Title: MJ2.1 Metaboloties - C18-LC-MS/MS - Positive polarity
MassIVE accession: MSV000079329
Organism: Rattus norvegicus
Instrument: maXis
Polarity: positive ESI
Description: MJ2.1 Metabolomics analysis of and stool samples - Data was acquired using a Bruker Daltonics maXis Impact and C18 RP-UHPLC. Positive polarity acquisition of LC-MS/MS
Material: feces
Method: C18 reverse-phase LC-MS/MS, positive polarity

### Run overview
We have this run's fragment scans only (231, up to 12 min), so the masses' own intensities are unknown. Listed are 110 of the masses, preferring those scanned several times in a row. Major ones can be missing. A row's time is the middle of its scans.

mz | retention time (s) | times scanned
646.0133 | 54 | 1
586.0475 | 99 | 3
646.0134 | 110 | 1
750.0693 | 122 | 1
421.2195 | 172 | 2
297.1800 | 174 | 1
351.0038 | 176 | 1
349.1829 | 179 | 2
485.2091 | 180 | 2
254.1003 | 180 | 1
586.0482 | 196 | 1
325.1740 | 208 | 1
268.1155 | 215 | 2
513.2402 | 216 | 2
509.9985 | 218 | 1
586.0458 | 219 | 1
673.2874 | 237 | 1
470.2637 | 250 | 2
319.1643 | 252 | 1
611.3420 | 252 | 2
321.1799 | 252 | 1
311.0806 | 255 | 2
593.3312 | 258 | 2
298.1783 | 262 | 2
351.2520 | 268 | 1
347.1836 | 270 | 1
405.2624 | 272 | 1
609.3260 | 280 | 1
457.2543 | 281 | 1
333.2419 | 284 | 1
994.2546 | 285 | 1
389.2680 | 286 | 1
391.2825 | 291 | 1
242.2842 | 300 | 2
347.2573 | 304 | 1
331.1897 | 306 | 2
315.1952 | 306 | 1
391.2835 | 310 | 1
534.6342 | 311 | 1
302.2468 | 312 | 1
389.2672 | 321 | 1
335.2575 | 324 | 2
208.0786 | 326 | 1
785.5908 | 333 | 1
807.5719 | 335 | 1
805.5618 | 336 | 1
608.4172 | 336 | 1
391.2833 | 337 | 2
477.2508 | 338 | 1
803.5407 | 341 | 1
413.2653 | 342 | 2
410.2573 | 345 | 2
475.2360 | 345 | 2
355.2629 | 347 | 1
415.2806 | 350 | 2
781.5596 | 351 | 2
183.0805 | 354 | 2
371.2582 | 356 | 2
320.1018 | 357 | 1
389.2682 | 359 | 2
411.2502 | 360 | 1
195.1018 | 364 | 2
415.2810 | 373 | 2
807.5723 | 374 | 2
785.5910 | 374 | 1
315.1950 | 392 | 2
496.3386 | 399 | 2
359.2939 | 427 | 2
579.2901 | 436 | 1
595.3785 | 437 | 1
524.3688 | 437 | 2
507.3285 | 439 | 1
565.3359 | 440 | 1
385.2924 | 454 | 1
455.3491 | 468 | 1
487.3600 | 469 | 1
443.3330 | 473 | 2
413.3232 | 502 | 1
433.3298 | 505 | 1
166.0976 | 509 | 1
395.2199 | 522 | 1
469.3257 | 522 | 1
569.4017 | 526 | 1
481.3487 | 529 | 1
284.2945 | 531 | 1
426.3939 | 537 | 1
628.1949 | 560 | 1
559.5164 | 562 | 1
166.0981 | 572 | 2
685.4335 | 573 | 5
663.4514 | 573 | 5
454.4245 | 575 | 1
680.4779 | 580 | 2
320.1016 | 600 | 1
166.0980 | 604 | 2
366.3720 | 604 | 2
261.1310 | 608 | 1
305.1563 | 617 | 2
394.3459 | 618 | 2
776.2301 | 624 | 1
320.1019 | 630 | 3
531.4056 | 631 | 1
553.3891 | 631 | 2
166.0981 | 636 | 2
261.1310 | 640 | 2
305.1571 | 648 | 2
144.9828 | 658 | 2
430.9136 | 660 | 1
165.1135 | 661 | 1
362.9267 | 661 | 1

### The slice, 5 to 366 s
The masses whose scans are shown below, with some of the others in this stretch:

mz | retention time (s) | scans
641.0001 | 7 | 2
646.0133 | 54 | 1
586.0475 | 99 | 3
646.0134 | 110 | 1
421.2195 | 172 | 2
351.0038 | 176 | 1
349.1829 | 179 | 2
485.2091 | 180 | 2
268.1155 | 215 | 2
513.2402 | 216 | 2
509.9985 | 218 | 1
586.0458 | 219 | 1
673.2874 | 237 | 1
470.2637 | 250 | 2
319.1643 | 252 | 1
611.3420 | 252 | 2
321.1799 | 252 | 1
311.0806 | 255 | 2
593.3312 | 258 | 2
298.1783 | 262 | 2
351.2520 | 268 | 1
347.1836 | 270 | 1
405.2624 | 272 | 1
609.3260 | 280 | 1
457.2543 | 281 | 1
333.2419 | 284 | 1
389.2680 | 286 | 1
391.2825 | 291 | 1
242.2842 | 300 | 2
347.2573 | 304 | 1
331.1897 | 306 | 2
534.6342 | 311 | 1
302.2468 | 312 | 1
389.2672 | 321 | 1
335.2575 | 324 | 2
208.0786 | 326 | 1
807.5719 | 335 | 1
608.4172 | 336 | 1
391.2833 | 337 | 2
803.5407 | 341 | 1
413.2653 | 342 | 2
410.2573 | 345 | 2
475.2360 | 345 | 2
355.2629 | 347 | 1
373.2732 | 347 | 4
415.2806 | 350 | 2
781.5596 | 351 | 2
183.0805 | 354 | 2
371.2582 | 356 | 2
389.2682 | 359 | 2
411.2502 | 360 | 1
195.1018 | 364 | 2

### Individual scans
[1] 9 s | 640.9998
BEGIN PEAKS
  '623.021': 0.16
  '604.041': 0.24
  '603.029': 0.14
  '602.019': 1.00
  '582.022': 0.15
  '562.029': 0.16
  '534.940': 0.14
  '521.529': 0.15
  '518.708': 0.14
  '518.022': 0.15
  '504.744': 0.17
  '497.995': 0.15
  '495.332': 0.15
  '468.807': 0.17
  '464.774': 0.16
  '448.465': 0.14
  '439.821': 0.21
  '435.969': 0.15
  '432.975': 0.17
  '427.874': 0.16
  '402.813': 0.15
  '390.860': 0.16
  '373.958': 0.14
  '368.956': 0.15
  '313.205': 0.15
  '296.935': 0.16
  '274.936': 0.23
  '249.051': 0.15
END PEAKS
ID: Likely inorganic or metal-containing ion.

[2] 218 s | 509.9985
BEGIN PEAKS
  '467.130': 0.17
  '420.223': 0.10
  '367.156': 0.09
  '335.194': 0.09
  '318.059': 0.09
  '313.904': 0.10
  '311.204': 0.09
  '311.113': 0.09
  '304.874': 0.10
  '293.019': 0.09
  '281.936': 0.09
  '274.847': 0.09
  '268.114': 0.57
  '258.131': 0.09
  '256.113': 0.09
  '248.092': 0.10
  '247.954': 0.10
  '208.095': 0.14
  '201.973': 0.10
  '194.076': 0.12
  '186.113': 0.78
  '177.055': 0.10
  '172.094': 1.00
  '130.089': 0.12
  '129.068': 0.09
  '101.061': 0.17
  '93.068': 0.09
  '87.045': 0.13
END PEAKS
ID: By mass alone: 87.045 C4H7O2+. No formula scored well. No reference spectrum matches.

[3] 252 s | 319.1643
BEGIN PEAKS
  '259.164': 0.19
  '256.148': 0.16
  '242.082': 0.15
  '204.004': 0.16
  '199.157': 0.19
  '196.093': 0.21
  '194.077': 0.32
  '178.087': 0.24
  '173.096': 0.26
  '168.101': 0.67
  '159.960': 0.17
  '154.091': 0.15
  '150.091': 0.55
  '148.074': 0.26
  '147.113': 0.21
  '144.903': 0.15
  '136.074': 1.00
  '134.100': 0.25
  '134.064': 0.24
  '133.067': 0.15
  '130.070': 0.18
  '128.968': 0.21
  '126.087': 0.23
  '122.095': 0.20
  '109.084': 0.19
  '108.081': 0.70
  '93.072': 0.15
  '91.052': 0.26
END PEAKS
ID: Best ion formula, uncertain: C17H23N2O4+. This scan alone may not settle the call.

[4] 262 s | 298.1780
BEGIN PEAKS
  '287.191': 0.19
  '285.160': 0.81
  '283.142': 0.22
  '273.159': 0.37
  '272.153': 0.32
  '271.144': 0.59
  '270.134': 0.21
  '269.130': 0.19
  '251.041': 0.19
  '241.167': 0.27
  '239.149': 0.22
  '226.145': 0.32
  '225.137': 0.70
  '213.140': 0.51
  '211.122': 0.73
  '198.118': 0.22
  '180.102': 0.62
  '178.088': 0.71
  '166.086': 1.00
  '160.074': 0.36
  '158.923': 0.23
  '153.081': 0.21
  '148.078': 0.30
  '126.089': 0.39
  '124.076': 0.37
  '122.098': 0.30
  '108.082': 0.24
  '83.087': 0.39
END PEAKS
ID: By mass alone: 124.076 C7H10NO+. No formula scored well. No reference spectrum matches.

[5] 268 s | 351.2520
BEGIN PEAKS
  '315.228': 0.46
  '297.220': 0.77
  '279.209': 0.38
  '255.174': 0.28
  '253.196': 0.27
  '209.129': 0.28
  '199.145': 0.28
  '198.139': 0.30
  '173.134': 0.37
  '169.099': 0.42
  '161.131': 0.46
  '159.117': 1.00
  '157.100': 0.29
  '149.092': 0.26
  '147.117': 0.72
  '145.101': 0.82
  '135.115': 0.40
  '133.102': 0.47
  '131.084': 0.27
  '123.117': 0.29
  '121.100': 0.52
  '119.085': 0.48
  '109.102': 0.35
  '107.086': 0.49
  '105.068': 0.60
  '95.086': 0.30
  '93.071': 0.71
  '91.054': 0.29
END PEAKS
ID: Composition C21H35O4+; not identified further.

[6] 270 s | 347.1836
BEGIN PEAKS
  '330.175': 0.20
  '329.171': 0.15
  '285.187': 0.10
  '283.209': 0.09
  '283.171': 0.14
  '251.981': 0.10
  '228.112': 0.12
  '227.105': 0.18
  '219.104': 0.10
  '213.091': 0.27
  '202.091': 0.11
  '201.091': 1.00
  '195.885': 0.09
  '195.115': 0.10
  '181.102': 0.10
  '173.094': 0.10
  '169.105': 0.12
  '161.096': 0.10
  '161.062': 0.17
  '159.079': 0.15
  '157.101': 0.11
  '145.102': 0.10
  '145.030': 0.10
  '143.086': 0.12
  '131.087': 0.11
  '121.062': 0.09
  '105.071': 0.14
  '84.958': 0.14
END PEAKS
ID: Best ion formula, uncertain: C20H27O5+. This spectrum alone may not be enough to confirm it.
Peaks:
m/z 283.171 C19H23O2+ loss of CH2O2 + H2O
m/z 213.091 C14H13O2+ loss of C6H14O3
m/z 201.091 C13H13O2+ loss of C7H14O3
m/z 181.102 C14H13+ loss of C6H14O5
m/z 161.096 C11H13O+ loss of C9H14O4
m/z 157.101 C12H13+ loss of C8H14O5
m/z 145.102 C11H13+
m/z 143.086 C11H11+
m/z 105.071 C8H9+

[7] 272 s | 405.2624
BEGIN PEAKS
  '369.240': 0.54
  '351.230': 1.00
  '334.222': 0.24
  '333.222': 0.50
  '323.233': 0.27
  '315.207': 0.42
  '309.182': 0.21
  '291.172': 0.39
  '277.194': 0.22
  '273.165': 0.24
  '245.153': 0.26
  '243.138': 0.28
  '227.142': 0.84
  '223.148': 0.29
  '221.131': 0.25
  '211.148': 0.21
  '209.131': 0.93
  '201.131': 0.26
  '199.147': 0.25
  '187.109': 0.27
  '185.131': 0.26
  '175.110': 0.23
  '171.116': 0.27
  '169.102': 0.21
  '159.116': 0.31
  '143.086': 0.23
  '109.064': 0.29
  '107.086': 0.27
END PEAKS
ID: Ion C24H37O5+, likely [M+H]+ of C24H36O5; structure open.

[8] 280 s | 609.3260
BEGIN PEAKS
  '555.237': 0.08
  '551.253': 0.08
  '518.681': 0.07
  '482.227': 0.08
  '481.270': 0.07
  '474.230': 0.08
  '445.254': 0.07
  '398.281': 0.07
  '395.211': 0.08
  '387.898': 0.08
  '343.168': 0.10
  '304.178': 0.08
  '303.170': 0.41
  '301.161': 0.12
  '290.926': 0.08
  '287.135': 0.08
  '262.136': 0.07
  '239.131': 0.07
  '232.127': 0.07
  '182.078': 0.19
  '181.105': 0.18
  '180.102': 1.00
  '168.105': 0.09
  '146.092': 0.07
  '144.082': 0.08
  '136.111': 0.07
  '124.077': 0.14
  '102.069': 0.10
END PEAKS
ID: Best ion formula, uncertain: C33H45N4O7+. This scan alone may not settle the call.
Peaks:
m/z 551.253 C29H35N4O7+ loss of C4H10
m/z 482.227 C26H32N3O6+ loss of C7H13NO
m/z 481.270 C28H37N2O5+ loss of C5H8N2O2
m/z 398.281 C24H36N3O2+
m/z 343.168 C24H23O2+
m/z 303.170 C17H23N2O3+
m/z 287.135 C11H19N4O5+
m/z 182.078 C4H12N3O5+
m/z 180.102 C10H14NO2+
m/z 146.092 C5H12N3O2+

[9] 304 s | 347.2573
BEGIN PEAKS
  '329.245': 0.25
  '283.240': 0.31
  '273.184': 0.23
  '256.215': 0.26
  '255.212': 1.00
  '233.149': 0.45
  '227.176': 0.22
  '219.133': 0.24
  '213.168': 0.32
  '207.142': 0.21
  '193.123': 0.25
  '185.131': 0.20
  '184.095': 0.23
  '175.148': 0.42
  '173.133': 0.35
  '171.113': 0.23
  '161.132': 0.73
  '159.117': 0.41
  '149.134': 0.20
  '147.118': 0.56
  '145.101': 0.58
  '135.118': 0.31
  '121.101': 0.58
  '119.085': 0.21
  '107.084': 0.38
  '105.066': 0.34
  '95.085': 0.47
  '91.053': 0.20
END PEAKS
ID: Composition C22H35O3+; not identified further.

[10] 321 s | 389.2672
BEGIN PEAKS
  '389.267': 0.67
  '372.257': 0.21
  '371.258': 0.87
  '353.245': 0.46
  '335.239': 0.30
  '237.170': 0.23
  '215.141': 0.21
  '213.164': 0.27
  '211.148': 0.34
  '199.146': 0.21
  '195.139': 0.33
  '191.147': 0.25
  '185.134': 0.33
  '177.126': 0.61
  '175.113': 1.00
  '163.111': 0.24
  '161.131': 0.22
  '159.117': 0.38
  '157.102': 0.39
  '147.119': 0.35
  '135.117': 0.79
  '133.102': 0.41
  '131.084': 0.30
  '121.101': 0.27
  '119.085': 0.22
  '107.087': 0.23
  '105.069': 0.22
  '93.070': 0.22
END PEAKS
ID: Composition C24H37O4+; not identified further.

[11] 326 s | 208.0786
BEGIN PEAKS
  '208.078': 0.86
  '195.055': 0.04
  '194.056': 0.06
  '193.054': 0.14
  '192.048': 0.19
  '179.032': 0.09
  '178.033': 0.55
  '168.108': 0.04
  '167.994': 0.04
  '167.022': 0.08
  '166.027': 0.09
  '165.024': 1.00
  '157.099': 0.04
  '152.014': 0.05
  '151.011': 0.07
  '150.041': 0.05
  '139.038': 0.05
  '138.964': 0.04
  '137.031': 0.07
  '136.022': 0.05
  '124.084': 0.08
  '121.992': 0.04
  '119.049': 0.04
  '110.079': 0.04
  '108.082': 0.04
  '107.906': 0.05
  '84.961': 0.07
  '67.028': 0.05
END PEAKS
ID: Ion C11H14NOS+, likely [M+H]+ of C11H13NOS; structure open. This scan alone may not settle the call.
Peaks:
m/z 208.078 precursor
m/z 192.048 C10H10NOS+ loss of CH4
m/z 178.033 C9H8NOS+ loss of C2H6
m/z 165.024 C8H7NOS+•
m/z 136.022 C7H6NS+ loss of C4H8O
m/z 119.049 C8H7O+ loss of C3H7NS
m/z 108.082 C7H10N+ loss of C4H4OS

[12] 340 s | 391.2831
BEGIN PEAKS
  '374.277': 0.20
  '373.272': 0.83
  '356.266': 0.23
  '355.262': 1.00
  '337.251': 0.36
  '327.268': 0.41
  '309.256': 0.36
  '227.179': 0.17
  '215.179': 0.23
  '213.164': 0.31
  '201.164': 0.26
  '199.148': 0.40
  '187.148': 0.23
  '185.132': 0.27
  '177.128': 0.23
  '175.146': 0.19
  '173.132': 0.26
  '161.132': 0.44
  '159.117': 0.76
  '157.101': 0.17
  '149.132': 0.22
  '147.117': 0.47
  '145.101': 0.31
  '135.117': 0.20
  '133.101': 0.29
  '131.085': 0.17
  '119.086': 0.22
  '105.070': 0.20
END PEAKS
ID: Ion C24H39O4+, likely [M+H]+ of C24H38O4; structure open. Class: Steroids and steroid derivatives.
Possible structures for C24H38O4 [M+H]+ (probability):
CC(CCC(=O)O)C1CCC2C3CC(=O)C4CC(O)CCC4(C)C3CCC12C: 9%
3beta,7beta-Dihydroxychol-5-en-24-oic Acid, CC(CCC(=O)O)C1CCC2C3C(O)C=C4CC(O)CCC4(C)C3CCC12C: 5%
something else: 86%
Peaks:
m/z 373.272 C24H37O3+ loss of H2O
m/z 355.262 C24H35O2+ loss of 2 H2O
m/z 327.268 C23H35O+ loss of CH2O2 + H2O
m/z 309.256 C23H33+
m/z 227.179 C17H23+ loss of C7H16O4
m/z 215.179 C16H23+ loss of C8H16O4
m/z 213.164 C16H21+ loss of C8H18O4
m/z 201.164 C15H21+ loss of C9H18O4
m/z 199.148 C15H19+ loss of C9H20O4
m/z 187.148 C14H19+
m/z 185.132 C14H17+
m/z 177.128 C12H17O+
m/z 173.132 C13H17+
m/z 161.132 C12H17+
m/z 159.117 C12H15+
m/z 157.101 C12H13+
m/z 149.132 C11H17+
m/z 147.117 C11H15+
m/z 145.101 C11H13+
m/z 135.117 C10H15+
m/z 133.101 C10H13+
m/z 131.085 C10H11+
m/z 119.086 C9H11+
m/z 105.070 C8H9+

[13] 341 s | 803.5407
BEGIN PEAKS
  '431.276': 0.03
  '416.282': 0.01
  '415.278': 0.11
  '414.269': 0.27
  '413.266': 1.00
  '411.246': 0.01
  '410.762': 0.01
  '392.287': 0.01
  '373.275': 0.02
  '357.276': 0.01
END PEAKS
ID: Comes out with scan 12, and the two masses fit one molecule, C24H38O4, as [M+H]+ there and [2M+Na]+ here. That would make the ion C48H76NaO8+.
Peaks:
m/z 413.266 C24H38NaO4+

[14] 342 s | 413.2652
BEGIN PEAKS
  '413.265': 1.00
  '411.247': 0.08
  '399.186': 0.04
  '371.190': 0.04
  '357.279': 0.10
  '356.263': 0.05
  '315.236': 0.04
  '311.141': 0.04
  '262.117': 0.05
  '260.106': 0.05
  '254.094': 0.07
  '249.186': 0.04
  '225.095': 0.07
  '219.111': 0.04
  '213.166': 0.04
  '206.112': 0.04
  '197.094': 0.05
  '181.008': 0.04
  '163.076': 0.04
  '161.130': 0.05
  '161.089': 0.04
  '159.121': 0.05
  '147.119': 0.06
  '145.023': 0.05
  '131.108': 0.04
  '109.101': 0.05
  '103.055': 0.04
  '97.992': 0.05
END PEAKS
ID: Comes out with scan 12, and the two masses fit one molecule, C24H38O4, as [M+H]+ there and [M+Na]+ here. That would make the ion C24H38NaO4+.

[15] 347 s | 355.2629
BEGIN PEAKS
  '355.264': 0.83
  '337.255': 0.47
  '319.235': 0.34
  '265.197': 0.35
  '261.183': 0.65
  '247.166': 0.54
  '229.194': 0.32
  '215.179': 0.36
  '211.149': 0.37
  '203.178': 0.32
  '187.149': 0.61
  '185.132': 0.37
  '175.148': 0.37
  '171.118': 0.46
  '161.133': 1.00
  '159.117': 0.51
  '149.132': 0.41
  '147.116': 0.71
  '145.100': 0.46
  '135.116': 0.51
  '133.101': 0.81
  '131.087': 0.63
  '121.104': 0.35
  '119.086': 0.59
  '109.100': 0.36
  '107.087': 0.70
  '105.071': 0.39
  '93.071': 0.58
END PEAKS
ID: Ion C24H35O2+, likely [M+H-2H2O]+ of C24H38O4; structure open. Class: Steroids and steroid derivatives.
Possible structures for C24H38O4 [M+H-2H2O]+ (probability):
3alpha,12beta-Dihydroxy-5beta-chol-9(11)-en-24-oic Acid, CC(CCC(=O)O)C1CCC2C3CCC4CC(O)CCC4(C)C3=CC(O)C12C: 7%
CC(CCC(=O)O)C1CCC2C3C(O)CC4CCC=CC4(C)C3CC(O)C12C: 3%
something else: 90%
Peaks:
m/z 355.264 precursor
m/z 229.194 C17H25+ loss of C7H10O2
m/z 215.179 C16H23+ loss of C8H12O2
m/z 211.149 C16H19+ loss of C8H16O2
m/z 203.178 C15H23+ loss of C9H12O2
m/z 187.149 C14H19+ loss of C10H16O2
m/z 185.132 C14H17+ loss of C10H18O2
m/z 175.148 C13H19+ loss of C11H16O2
m/z 161.133 C12H17+ loss of C12H18O2
m/z 159.117 C12H15+ loss of C12H20O2
m/z 149.132 C11H17+
m/z 147.116 C11H15+
m/z 133.101 C10H13+
m/z 119.086 C9H11+
m/z 109.100 C8H13+
m/z 93.071 C7H9+

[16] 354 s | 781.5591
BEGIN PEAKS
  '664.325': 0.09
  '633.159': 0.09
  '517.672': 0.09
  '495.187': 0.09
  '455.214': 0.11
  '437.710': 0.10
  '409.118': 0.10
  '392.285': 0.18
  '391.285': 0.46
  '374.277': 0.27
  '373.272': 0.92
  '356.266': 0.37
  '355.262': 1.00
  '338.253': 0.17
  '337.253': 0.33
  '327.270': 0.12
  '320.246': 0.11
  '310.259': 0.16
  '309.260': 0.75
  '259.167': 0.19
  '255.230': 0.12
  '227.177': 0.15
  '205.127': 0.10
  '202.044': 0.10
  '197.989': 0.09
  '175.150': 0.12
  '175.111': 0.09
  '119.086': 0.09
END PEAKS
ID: Appears at about the same time as scan 15, and together they fit one molecule, C24H38O4, as [M+H-2H2O]+ there and [2M+H]+ here. The ion is then C48H77O8+.

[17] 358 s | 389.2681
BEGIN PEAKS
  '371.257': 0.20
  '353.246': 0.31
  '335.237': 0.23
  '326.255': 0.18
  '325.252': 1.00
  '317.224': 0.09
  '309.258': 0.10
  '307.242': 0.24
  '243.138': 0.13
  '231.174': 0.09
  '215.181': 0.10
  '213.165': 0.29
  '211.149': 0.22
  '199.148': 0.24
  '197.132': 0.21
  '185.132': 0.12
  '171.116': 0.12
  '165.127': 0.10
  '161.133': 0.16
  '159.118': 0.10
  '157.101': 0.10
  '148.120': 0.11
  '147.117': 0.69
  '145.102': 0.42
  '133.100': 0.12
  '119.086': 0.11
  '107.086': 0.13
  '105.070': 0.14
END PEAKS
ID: Composition C24H37O4+; not identified further. Class: Steroids and steroid derivatives.
Peaks:
m/z 371.257 C24H35O3+ loss of H2O
m/z 353.246 C24H33O2+ loss of 2 H2O
m/z 335.237 C24H31O+ loss of 3 H2O
m/z 325.252 C23H33O+ loss of CH2O2 + H2O
m/z 309.258 C23H33+ loss of CH4O4
m/z 307.242 C23H31+
m/z 243.138 C16H19O2+ loss of C8H18O2
m/z 231.174 C16H23O+ loss of C8H14O3
m/z 213.165 C16H21+ loss of C8H16O4
m/z 211.149 C16H19+ loss of C8H18O4
m/z 199.148 C15H19+ loss of C9H18O4
m/z 197.132 C15H17+ loss of C9H20O4
m/z 185.132 C14H17+
m/z 171.116 C13H15+
m/z 165.127 C11H17O+
m/z 161.133 C12H17+
m/z 157.101 C12H13+
m/z 147.117 C11H15+
m/z 145.102 C11H13+
m/z 133.100 C10H13+
m/z 119.086 C9H11+
m/z 107.086 C8H11+
m/z 105.070 C8H9+

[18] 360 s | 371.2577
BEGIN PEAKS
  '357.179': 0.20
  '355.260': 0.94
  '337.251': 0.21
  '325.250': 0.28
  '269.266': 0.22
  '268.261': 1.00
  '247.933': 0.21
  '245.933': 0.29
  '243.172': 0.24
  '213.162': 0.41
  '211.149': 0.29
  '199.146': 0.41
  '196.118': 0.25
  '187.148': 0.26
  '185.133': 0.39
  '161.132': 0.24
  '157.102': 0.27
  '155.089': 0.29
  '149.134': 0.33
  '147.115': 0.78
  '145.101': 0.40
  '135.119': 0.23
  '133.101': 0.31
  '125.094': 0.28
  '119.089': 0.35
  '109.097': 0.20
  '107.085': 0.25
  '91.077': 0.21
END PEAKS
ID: Composition C24H35O3+; not identified further. Much of the strong signal is not assigned to this ion.

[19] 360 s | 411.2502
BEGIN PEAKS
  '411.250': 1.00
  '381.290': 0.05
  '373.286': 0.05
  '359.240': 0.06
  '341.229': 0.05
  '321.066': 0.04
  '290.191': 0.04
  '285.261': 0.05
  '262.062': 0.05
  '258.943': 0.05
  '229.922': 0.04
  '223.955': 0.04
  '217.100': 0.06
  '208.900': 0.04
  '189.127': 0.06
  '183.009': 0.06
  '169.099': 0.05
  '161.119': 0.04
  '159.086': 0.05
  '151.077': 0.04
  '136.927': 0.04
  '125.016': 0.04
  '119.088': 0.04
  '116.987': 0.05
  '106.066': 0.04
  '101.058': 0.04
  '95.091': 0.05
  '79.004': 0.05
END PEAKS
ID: Composition C24H36NaO4+; not identified further. This ion alone may not settle the call.

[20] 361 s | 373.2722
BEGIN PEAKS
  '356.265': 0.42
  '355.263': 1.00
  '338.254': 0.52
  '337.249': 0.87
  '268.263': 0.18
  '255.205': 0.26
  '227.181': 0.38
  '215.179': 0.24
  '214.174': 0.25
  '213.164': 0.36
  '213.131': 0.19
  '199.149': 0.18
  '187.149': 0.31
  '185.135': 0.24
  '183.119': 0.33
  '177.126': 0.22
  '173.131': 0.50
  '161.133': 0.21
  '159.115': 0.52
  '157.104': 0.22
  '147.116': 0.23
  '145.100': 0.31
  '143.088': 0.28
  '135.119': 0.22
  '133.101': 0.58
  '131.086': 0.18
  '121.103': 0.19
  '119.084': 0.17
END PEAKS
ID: This mass peaks at the same time as that of scan 15, and together they fit one molecule, C24H38O4, as [M+H-2H2O]+ there and [M+H-H2O]+ here. The ion is then C24H37O3+.

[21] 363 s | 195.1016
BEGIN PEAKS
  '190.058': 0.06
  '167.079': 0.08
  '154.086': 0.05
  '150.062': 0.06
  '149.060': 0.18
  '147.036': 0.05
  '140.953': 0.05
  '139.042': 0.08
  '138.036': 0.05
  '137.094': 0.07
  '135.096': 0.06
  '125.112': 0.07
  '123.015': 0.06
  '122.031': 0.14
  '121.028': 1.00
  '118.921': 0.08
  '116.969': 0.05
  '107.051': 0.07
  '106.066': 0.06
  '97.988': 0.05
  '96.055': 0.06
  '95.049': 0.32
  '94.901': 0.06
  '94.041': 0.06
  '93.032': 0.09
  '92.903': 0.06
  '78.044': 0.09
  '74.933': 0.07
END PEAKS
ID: Composition C11H15O3+; not identified further.
Possible structures for C11H14O3 [M+H]+ (probability):
Isobutyl salicylate, CC(C)COC(=O)c1ccccc1O: 11%
Butyl salicylate, CCCCOC(=O)c1ccccc1O: 10%
Isobutyl 4-hydroxybenzoate, CC(C)COC(=O)c1ccc(O)cc1: 9%
something else: 70%
Peaks:
m/z 149.060 C9H9O2+ loss of C2H6O
m/z 121.028 C7H5O2+ loss of C4H10O
m/z 95.049 C6H7O+ loss of C5H8O2

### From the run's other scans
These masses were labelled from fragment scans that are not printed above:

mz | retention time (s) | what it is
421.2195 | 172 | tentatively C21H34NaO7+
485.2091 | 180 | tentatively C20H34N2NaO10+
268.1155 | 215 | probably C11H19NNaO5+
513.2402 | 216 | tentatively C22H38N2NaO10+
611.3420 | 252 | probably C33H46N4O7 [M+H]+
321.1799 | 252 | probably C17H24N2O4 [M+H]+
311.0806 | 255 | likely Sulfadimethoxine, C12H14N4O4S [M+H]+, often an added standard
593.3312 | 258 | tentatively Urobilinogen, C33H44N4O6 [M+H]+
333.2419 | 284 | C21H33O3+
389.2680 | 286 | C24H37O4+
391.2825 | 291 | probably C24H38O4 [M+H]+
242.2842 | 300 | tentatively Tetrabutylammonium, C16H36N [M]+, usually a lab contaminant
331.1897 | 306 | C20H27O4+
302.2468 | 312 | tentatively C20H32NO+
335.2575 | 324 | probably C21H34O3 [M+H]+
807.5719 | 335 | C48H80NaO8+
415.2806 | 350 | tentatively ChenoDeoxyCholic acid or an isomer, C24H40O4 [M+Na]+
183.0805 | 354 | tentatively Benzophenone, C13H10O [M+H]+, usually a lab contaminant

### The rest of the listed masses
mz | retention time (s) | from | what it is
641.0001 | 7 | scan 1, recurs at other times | probably an inorganic or metal-containing ion (perhaps background, or a peak's tail)
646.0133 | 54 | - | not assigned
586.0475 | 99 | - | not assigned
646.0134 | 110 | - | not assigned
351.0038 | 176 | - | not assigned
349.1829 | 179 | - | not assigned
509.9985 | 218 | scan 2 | not assigned
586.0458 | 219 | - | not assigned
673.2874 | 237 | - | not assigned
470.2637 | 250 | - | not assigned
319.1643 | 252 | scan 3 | tentatively C17H23N2O4+
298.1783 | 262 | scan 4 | not assigned
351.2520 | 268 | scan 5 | probably C21H35O4+
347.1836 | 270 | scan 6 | tentatively C20H27O5+
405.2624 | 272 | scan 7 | probably C24H36O5 [M+H]+
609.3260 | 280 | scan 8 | tentatively C33H45N4O7+
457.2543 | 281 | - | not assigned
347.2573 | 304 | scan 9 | probably C22H35O3+
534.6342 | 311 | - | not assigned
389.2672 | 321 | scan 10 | probably C24H37O4+
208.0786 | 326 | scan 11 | probably C11H13NOS [M+H]+
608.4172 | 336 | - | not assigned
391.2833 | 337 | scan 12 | probably C24H38O4 [M+H]+
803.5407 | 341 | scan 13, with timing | probably [2M+Na]+ of the molecule that gives 391.2833 (C24H38O4)
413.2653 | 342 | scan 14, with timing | probably [M+Na]+ of the molecule that gives 391.2833 (C24H38O4)
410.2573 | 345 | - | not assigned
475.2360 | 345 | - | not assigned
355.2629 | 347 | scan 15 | probably C24H38O4 [M+H-2H2O]+
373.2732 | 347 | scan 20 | tentatively C24H37O3+
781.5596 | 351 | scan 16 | probably C48H77O8+
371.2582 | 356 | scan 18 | probably C24H35O3+ (the spectrum may be mixed)
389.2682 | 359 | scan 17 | C24H37O4+
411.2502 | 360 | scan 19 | probably C24H36NaO4+
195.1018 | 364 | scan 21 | C11H15O3+

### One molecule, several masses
- At 337 s, 3 masses probably come from one molecule, C24H38O4: 391.2833 [M+H]+, 413.2653 [M+Na]+ and 803.5407 [2M+Na]+.